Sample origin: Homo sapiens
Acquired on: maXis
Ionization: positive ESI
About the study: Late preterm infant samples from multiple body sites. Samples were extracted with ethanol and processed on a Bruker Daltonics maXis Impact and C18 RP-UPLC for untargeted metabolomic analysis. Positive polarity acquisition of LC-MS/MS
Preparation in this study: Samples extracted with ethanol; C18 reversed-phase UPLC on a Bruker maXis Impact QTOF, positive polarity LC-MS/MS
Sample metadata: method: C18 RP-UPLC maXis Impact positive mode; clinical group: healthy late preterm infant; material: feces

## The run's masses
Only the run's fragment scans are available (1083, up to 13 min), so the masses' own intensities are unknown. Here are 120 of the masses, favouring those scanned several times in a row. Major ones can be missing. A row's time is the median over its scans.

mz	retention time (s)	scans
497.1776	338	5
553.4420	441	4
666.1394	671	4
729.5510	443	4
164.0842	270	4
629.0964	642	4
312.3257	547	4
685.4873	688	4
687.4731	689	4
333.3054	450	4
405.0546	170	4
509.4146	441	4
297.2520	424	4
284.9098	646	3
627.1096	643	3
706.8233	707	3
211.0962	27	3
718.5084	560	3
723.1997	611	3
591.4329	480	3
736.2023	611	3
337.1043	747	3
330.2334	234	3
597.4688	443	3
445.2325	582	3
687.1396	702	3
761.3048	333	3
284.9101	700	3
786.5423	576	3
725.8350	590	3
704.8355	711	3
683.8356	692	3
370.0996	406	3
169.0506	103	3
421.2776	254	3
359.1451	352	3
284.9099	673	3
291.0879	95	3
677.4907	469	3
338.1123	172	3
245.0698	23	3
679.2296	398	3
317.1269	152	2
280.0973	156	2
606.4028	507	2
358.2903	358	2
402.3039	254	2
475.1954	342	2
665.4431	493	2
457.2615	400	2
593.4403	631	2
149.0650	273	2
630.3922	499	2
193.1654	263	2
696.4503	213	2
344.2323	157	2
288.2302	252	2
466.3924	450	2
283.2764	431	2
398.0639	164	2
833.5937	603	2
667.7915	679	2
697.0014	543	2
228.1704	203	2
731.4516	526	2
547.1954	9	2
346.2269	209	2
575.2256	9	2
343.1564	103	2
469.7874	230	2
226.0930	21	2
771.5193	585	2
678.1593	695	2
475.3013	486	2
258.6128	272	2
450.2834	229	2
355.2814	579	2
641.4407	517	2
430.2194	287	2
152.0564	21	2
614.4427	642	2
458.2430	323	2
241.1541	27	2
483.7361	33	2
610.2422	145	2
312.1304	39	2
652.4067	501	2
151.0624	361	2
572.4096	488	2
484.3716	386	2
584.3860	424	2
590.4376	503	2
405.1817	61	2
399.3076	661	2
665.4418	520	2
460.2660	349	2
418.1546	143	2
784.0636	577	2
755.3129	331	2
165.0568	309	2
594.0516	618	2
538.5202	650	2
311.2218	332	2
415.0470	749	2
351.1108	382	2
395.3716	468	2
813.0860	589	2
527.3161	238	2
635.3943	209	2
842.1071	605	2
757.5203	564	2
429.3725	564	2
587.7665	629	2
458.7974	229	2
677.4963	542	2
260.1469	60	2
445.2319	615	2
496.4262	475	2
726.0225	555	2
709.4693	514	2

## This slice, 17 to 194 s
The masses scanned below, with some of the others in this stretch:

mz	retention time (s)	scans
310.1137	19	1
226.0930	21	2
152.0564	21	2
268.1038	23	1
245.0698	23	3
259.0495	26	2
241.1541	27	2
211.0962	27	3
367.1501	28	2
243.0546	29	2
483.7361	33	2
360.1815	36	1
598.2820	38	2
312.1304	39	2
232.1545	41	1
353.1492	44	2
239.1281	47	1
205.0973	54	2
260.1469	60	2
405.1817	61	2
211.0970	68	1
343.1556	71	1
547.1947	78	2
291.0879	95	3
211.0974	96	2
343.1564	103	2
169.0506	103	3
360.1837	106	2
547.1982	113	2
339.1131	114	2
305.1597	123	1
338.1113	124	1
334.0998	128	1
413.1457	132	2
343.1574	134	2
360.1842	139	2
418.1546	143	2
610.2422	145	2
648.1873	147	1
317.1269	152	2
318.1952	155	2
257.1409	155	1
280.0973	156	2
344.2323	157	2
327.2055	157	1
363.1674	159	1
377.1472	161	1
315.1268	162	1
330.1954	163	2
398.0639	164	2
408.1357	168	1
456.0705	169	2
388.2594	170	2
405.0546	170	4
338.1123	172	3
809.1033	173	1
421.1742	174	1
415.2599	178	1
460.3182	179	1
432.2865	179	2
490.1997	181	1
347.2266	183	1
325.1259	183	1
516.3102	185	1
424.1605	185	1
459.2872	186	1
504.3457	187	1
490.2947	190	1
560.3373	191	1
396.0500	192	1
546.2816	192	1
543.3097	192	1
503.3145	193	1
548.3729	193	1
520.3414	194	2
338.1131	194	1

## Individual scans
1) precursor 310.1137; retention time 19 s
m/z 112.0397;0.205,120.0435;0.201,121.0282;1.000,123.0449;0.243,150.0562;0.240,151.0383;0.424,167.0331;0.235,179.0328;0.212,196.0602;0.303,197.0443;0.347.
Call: Likely formula C11H19NO9 ([M+H]+, ion C11H20NO9+). (p = 0.98).
Peak assignments: 197.0443: C9H9O5+; 196.0602: C9H10NO4+; 179.0328: C9H7O4+; 167.0331: C8H7O4+; 151.0383: C8H7O3+; 123.0449: C7H7O2+; 121.0282: C7H5O2+; 120.0435: C7H6NO+; 112.0397: C5H6NO2+

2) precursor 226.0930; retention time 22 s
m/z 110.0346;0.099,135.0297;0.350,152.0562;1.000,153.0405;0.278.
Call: C8H11N5O3, seen as [M+H]+. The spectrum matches Acyclovir, Nc1nc2c(ncn2COCCO)c(=O)[nH]1 (MSI level 2).
Peak assignments: 153.0405: C5H5N4O2+ loss of C3H7NO; 152.0562: C5H6N5O+ protonated guanine; 135.0297: C5H3N4O+ loss of C3H9NO2; 110.0346: C4H4N3O+

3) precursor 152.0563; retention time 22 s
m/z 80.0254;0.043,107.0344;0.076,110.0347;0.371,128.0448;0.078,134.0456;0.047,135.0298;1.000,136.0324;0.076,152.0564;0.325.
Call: guanine, C5H5N5O, [M+H]+, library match (level 2). SMILES [nH]1cnc2[nH]c(N)nc(=O)c12 Could also be Isoguanine (Nc1nc(=O)[nH]c2nc[nH]c12).
Peak assignments: 152.0564: C5H6N5O+ (precursor); 135.0298: C5H3N4O+ loss of NH3; 134.0456: C5H4N5+ loss of H2O; 110.0347: C4H4N3O+ loss of CH2N2

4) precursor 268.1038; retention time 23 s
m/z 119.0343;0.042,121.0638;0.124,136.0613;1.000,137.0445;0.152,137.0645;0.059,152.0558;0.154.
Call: Likely Adenosine, Nc1ncnc2c1ncn2C1OC(CO)C(O)C1O (C10H13N5O4, [M+H]+). (p = 0.83).
Peak assignments: 152.0558: C5H6N5O+; 137.0445: C5H5N4O+; 136.0613: C5H6N5+ protonated adenine
Possible structures for C10H13N5O4 [M+H]+ (probability): Adenosine, Nc1ncnc2c1ncn2C1OC(CO)C(O)C1O: 83%; none of these: 17%

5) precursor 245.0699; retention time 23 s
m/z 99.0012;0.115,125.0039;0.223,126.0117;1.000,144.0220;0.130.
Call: Likely formula C8H12N4O3S ([M+H]+, ion C8H13N4O3S+). (p = 0.95).
Peak assignments: 144.0220: C4H6N3OS+; 126.0117: C4H4N3S+; 99.0012: C3H3N2S+
Possible structures for C8H12N4O3S [M+H]+ (probability): CON=C(C(=O)NCCO)c1csc(N)n1: 27%; none of these: 73%

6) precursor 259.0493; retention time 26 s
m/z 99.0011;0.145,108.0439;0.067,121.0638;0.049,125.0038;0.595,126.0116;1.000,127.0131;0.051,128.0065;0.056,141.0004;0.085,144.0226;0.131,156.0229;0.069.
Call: Likely formula C8H10N4O4S ([M+H]+, ion C8H11N4O4S+). (p = 0.82).
Peak assignments: 156.0229: C5H6N3OS+; 144.0226: C4H6N3OS+; 141.0004: C6H5O2S+; 126.0116: C4H4N3S+; 108.0439: C6H6NO+; 99.0011: C3H3N2S+
Possible structures for C8H10N4O4S [M+H]+ (probability): CON=C(C(=O)NCC(=O)O)c1csc(N)n1 (in silico): 19%; none of these: 81%

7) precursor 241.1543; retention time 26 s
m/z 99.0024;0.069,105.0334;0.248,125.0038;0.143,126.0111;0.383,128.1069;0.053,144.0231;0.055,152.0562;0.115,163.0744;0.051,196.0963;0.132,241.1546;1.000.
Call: Composition C12H21N2O3+; not identified further. This scan alone may not settle the call.

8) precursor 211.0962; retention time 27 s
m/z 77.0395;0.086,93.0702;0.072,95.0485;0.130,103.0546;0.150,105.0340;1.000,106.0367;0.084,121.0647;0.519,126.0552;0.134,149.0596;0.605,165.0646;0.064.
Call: Likely formula C11H14O4 ([M+H]+, ion C11H15O4+). (p = 0.97).
Peak assignments: 149.0596: C9H9O2+ loss of C2H6O2; 121.0647: C8H9O+ loss of C3H6O3; 105.0340: C7H5O+; 103.0546: C8H7+; 95.0485: C6H7O+; 93.0702: C7H9+; 77.0395: C6H5+
Possible structures for C11H14O4 [M+H]+ (probability): 2-(2-Hydroxyethoxy)ethyl benzoate, O=C(OCCOCCO)c1ccccc1: 26%; none of these: 74%

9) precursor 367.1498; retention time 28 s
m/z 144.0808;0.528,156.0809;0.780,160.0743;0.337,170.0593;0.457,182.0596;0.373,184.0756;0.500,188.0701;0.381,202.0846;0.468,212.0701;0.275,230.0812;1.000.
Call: Level 3: C17H22N2O7 | [M+H]+ | 1-beta-D-Glucopyranosyl-L-tryptophan or isomer | C(O)C1OC(n2cc(CC(N)C(=O)O)c3ccccc32)C(O)C(O)C1O.
Peak assignments: 230.0812: C13H12NO3+; 202.0846: C12H12NO2+; 188.0701: C11H10NO2+; 184.0756: C12H10NO+; 182.0596: C12H8NO+; 170.0593: C11H8NO+; 160.0743: C10H10NO+; 156.0809: C11H10N+; 144.0808: C10H10N+

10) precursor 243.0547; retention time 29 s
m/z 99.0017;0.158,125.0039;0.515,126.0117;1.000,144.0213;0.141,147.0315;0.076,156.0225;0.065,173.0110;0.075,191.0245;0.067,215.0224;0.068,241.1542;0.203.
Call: Likely formula C8H10N4O3S ([M+H]+, ion C8H11N4O3S+). (p = 0.76).
Peak assignments: 215.0224: C6H7N4O3S+ loss of C2H4; 191.0245: C4H7N4O3S+ loss of C4H4; 156.0225: C5H6N3OS+ loss of C3H5NO2; 144.0213: C4H6N3OS+ loss of C4H5NO2; 126.0117: C4H4N3S+; 99.0017: C3H3N2S+
Possible structures for C8H10N4O3S [M+H]+ (probability): CON=C(C(=O)NCC=O)c1csc(N)n1: 46%; none of these: 54%

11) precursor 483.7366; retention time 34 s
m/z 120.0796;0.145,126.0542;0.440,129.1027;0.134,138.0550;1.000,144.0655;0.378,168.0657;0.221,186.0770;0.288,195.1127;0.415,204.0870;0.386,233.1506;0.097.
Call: Fragments with one fitting formula: 144.0655 C6H10NO3+, 129.1027 C6H13N2O+.

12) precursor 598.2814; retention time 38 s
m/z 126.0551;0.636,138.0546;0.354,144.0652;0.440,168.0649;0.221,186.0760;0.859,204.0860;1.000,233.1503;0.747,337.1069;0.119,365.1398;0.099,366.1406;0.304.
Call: Likely formula C24H43N3O14 ([M+H]+, ion C24H44N3O14+). (p = 0.99).
Peak assignments: 366.1406: C14H24NO10+; 365.1398: C10H25N2O12+; 337.1069: C8H21N2O12+; 233.1503: C10H21N2O4+; 204.0860: C8H14NO5+; 186.0760: C8H12NO4+; 168.0649: C8H10NO3+; 144.0652: C6H10NO3+; 138.0546: C7H8NO2+; 126.0551: C6H8NO2+
Possible structures for C24H43N3O14 [M+H]+ (probability): CCC(C)C(NC(=O)C(N)C(C)OC1OC(CO)C(O)C(OC2OC(CO)C(O)C(O)C2O)C1NC(C)=O)C(=O)O (in silico): 8%; CC(=O)NC1C(OC(C)C(N)C(=O)NC(CC(C)C)C(=O)O)OC(CO)C(O)C1OC1OC(CO)C(O)C(O)C1O (in silico): 4%; none of these: 88%

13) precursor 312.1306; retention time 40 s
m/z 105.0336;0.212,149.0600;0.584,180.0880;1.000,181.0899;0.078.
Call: [M+H]+ of C12H17N5O5; best candidate, uncertain: N2,N2-Dimethylguanosine, CN(C)c1nc2c(ncn2C2OC(CO)C(O)C2O)c(=O)[nH]1. (p = 0.68).
Peak assignments: 180.0880: C7H10N5O+; 149.0600: C9H9O2+; 105.0336: C7H5O+
Possible structures for C12H17N5O5 [M+H]+ (probability): N2,N2-Dimethylguanosine, CN(C)c1nc2c(ncn2C2OC(CO)C(O)C2O)c(=O)[nH]1: 68%; none of these: 32%

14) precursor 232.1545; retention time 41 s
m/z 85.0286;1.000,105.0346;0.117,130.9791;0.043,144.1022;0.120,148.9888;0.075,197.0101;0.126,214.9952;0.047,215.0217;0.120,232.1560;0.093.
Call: Composition C11H22NO4+; not identified further. This scan alone may not settle the call. (p = 0.90).
Peak assignments: 232.1560: C11H22NO4+ (precursor); 144.1022: C7H14NO2+ loss of C4H8O2; 105.0346: C7H5O+; 85.0286: C4H5O2+

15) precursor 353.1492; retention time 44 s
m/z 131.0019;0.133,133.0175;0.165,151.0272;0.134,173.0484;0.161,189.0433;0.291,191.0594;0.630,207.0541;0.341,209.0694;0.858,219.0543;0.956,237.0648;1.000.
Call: Candidate ion formulas, none certain: C12H25N4O6S+, score 0.15.

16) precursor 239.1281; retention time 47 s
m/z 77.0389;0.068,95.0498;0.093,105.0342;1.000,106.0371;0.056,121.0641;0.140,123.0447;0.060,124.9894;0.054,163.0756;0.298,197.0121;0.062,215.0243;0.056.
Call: Likely formula C13H18O4 ([M+H]+, ion C13H19O4+). (p = 0.94).
Peak assignments: 163.0756: C10H11O2+ loss of C3H8O2; 123.0447: C7H7O2+; 121.0641: C8H9O+; 105.0342: C7H5O+; 95.0498: C6H7O+; 77.0389: C6H5+

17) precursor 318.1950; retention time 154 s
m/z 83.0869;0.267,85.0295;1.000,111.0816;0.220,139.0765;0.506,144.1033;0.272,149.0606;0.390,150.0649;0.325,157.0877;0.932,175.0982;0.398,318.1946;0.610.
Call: Fragments with one fitting formula: 85.0295 C4H5O2+.

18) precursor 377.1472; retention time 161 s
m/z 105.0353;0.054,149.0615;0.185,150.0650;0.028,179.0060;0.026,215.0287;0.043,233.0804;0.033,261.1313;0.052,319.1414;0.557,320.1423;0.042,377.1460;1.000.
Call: Best ion formula, uncertain: C17H21N4O6+. This scan alone may not settle the call.

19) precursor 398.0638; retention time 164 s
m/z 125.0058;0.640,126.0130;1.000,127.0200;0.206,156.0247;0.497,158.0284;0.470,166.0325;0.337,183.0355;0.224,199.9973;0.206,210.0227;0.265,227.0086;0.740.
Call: Candidate ion formulas, none certain: C15H16N3O8S+, score 0.15.

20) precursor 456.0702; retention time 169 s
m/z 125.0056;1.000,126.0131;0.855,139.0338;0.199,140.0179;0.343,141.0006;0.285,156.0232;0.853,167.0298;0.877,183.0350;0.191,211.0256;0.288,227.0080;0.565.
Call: Candidate ion formulas, none certain: C17H18N3O10S+, score 0.19.

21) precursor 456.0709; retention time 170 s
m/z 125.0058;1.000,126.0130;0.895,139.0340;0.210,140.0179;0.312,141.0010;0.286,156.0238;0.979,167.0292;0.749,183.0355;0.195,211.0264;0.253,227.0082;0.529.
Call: Candidate ion formulas, none certain: C17H18N3O10S+, score 0.20.

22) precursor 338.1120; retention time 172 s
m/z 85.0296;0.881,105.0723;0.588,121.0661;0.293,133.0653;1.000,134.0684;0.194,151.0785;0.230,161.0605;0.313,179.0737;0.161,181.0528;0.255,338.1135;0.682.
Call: No annotation.

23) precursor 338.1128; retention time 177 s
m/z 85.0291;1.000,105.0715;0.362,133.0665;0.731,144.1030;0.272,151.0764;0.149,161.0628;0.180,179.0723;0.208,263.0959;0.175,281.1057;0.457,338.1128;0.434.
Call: Fragments with one fitting formula: 151.0764 C9H11O2+, 85.0291 C4H5O2+.

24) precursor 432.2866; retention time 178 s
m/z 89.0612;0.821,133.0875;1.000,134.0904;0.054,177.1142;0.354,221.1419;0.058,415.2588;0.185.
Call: Best ion formula, uncertain: C24H38N3O4+. This scan alone may not settle the call. (p = 0.73).
Peak assignments: 415.2588: C24H35N2O4+ loss of NH3

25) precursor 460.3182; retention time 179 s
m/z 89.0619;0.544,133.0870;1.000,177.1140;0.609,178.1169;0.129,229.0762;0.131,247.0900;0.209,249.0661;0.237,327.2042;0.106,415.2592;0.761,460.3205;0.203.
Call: Neutral losses: C2H7N to 415.2592.

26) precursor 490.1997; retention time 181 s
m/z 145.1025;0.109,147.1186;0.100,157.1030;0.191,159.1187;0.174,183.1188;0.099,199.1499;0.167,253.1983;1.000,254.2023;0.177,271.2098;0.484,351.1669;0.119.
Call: Unassigned.

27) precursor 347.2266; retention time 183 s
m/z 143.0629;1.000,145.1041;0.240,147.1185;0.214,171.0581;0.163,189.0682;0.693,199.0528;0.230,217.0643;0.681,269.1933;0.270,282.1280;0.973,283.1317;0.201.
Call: No annotation.

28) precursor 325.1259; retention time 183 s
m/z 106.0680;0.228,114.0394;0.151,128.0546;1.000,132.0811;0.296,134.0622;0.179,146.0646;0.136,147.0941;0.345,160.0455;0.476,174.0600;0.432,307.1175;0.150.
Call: Fragments with one fitting formula: 132.0811 C9H10N+.

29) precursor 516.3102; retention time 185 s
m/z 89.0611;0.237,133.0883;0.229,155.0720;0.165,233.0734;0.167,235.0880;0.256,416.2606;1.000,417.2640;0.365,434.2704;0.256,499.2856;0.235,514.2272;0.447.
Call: Neutral losses: NH3 to 499.2856.

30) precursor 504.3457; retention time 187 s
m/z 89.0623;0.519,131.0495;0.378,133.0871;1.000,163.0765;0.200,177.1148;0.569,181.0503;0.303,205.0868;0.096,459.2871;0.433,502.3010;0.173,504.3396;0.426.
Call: Neutral losses: C2H7N to 459.2871.

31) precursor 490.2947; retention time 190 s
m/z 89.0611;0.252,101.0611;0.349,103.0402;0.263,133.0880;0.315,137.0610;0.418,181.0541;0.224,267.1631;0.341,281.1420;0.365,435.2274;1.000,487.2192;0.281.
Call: No annotation.

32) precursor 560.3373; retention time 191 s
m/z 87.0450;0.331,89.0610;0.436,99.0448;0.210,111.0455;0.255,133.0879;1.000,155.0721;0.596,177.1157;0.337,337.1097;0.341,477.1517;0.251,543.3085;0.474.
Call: Neutral losses: NH3 to 543.3085. Fragments with one fitting formula: 99.0448 C5H7O2+, 87.0450 C4H7O2+.

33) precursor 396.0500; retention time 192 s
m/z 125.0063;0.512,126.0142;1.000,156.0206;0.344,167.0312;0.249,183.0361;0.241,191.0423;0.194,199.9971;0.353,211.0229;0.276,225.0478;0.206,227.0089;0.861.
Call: Candidate ion formulas, none certain: C15H14N3O8S+, score 0.45.

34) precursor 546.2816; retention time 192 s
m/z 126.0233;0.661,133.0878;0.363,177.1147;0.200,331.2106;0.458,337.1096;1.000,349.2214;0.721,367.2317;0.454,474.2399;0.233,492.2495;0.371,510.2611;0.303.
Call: Neutral losses: 2 H2O to 510.2611, 3 H2O to 492.2495.

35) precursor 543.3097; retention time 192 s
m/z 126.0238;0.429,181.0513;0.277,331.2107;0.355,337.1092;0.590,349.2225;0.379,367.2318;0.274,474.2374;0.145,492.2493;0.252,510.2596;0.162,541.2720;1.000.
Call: Not annotated.

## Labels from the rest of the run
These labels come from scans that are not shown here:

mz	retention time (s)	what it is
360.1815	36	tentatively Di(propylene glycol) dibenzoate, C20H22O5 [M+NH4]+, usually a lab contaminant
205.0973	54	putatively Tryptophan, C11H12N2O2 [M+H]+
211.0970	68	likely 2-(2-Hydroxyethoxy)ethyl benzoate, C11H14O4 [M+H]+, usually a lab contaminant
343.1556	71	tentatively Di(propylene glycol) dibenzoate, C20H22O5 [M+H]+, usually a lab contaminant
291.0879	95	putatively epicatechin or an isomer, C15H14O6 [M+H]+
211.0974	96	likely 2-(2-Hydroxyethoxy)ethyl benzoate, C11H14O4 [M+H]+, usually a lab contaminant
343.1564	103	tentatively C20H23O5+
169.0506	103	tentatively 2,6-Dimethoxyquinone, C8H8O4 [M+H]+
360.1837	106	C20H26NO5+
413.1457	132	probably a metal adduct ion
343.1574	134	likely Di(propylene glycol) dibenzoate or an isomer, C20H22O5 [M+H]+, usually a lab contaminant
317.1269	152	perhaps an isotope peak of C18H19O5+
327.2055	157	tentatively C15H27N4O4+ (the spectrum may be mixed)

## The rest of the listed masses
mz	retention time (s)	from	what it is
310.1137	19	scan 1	probably C11H19NO9 [M+H]+
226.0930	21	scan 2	putatively Acyclovir, C8H11N5O3 [M+H]+
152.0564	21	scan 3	putatively guanine or an isomer, C5H5N5O [M+H]+
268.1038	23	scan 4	likely Adenosine, C10H13N5O4 [M+H]+
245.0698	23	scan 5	probably C8H12N4O3S [M+H]+
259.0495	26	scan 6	probably C8H10N4O4S [M+H]+
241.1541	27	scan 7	probably C12H21N2O3+
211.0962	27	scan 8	probably C11H14O4 [M+H]+
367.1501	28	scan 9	tentatively 1-beta-D-Glucopyranosyl-L-tryptophan or an isomer, C17H22N2O7 [M+H]+
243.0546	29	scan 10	probably C8H10N4O3S [M+H]+
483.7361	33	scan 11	no label
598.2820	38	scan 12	probably C24H43N3O14 [M+H]+
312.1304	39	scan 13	tentatively N2,N2-Dimethylguanosine, C12H17N5O5 [M+H]+
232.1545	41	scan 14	probably C11H22NO4+
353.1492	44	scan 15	no label
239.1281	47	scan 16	probably C13H18O4 [M+H]+
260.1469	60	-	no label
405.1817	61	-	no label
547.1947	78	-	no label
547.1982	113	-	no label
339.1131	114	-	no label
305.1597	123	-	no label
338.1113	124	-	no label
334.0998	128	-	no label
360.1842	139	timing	probably [M+NH4]+ of the molecule that gives 343.1574 (likely Di(propylene glycol) dibenzoate or an isomer), usually a lab contaminant
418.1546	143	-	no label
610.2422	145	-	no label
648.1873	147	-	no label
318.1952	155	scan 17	no label
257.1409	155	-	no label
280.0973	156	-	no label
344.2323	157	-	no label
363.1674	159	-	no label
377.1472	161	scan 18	tentatively C17H21N4O6+
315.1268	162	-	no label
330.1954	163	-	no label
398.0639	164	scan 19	no label
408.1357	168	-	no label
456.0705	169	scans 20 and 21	no label
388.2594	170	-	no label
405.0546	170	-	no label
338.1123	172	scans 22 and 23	no label
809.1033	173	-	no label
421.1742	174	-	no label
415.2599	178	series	probably an ethoxylated polymer, in a series 44.026 Da apart in neutral mass
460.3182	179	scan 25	no label
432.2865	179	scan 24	tentatively C24H38N3O4+
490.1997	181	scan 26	no label
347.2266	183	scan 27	no label
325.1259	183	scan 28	no label
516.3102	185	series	probably an ethoxylated polymer, in a series 44.026 Da apart in neutral mass
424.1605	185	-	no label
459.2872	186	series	probably an ethoxylated polymer, in a series 44.026 Da apart in neutral mass
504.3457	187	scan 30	no label
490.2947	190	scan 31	no label
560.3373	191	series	probably an ethoxylated polymer, in a series 44.026 Da apart in neutral mass
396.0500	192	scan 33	no label
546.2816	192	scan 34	no label
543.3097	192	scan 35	no label
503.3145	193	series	probably an ethoxylated polymer, in a series 44.026 Da apart in neutral mass
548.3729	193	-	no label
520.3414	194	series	probably an ethoxylated polymer, in a series 44.026 Da apart in neutral mass
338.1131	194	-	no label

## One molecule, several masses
- At 134 s, 2 masses probably come from one molecule, likely Di(propylene glycol) dibenzoate or an isomer (C20H22O5), usually a lab contaminant: 343.1574 [M+H]+ and 360.1842 [M+NH4]+.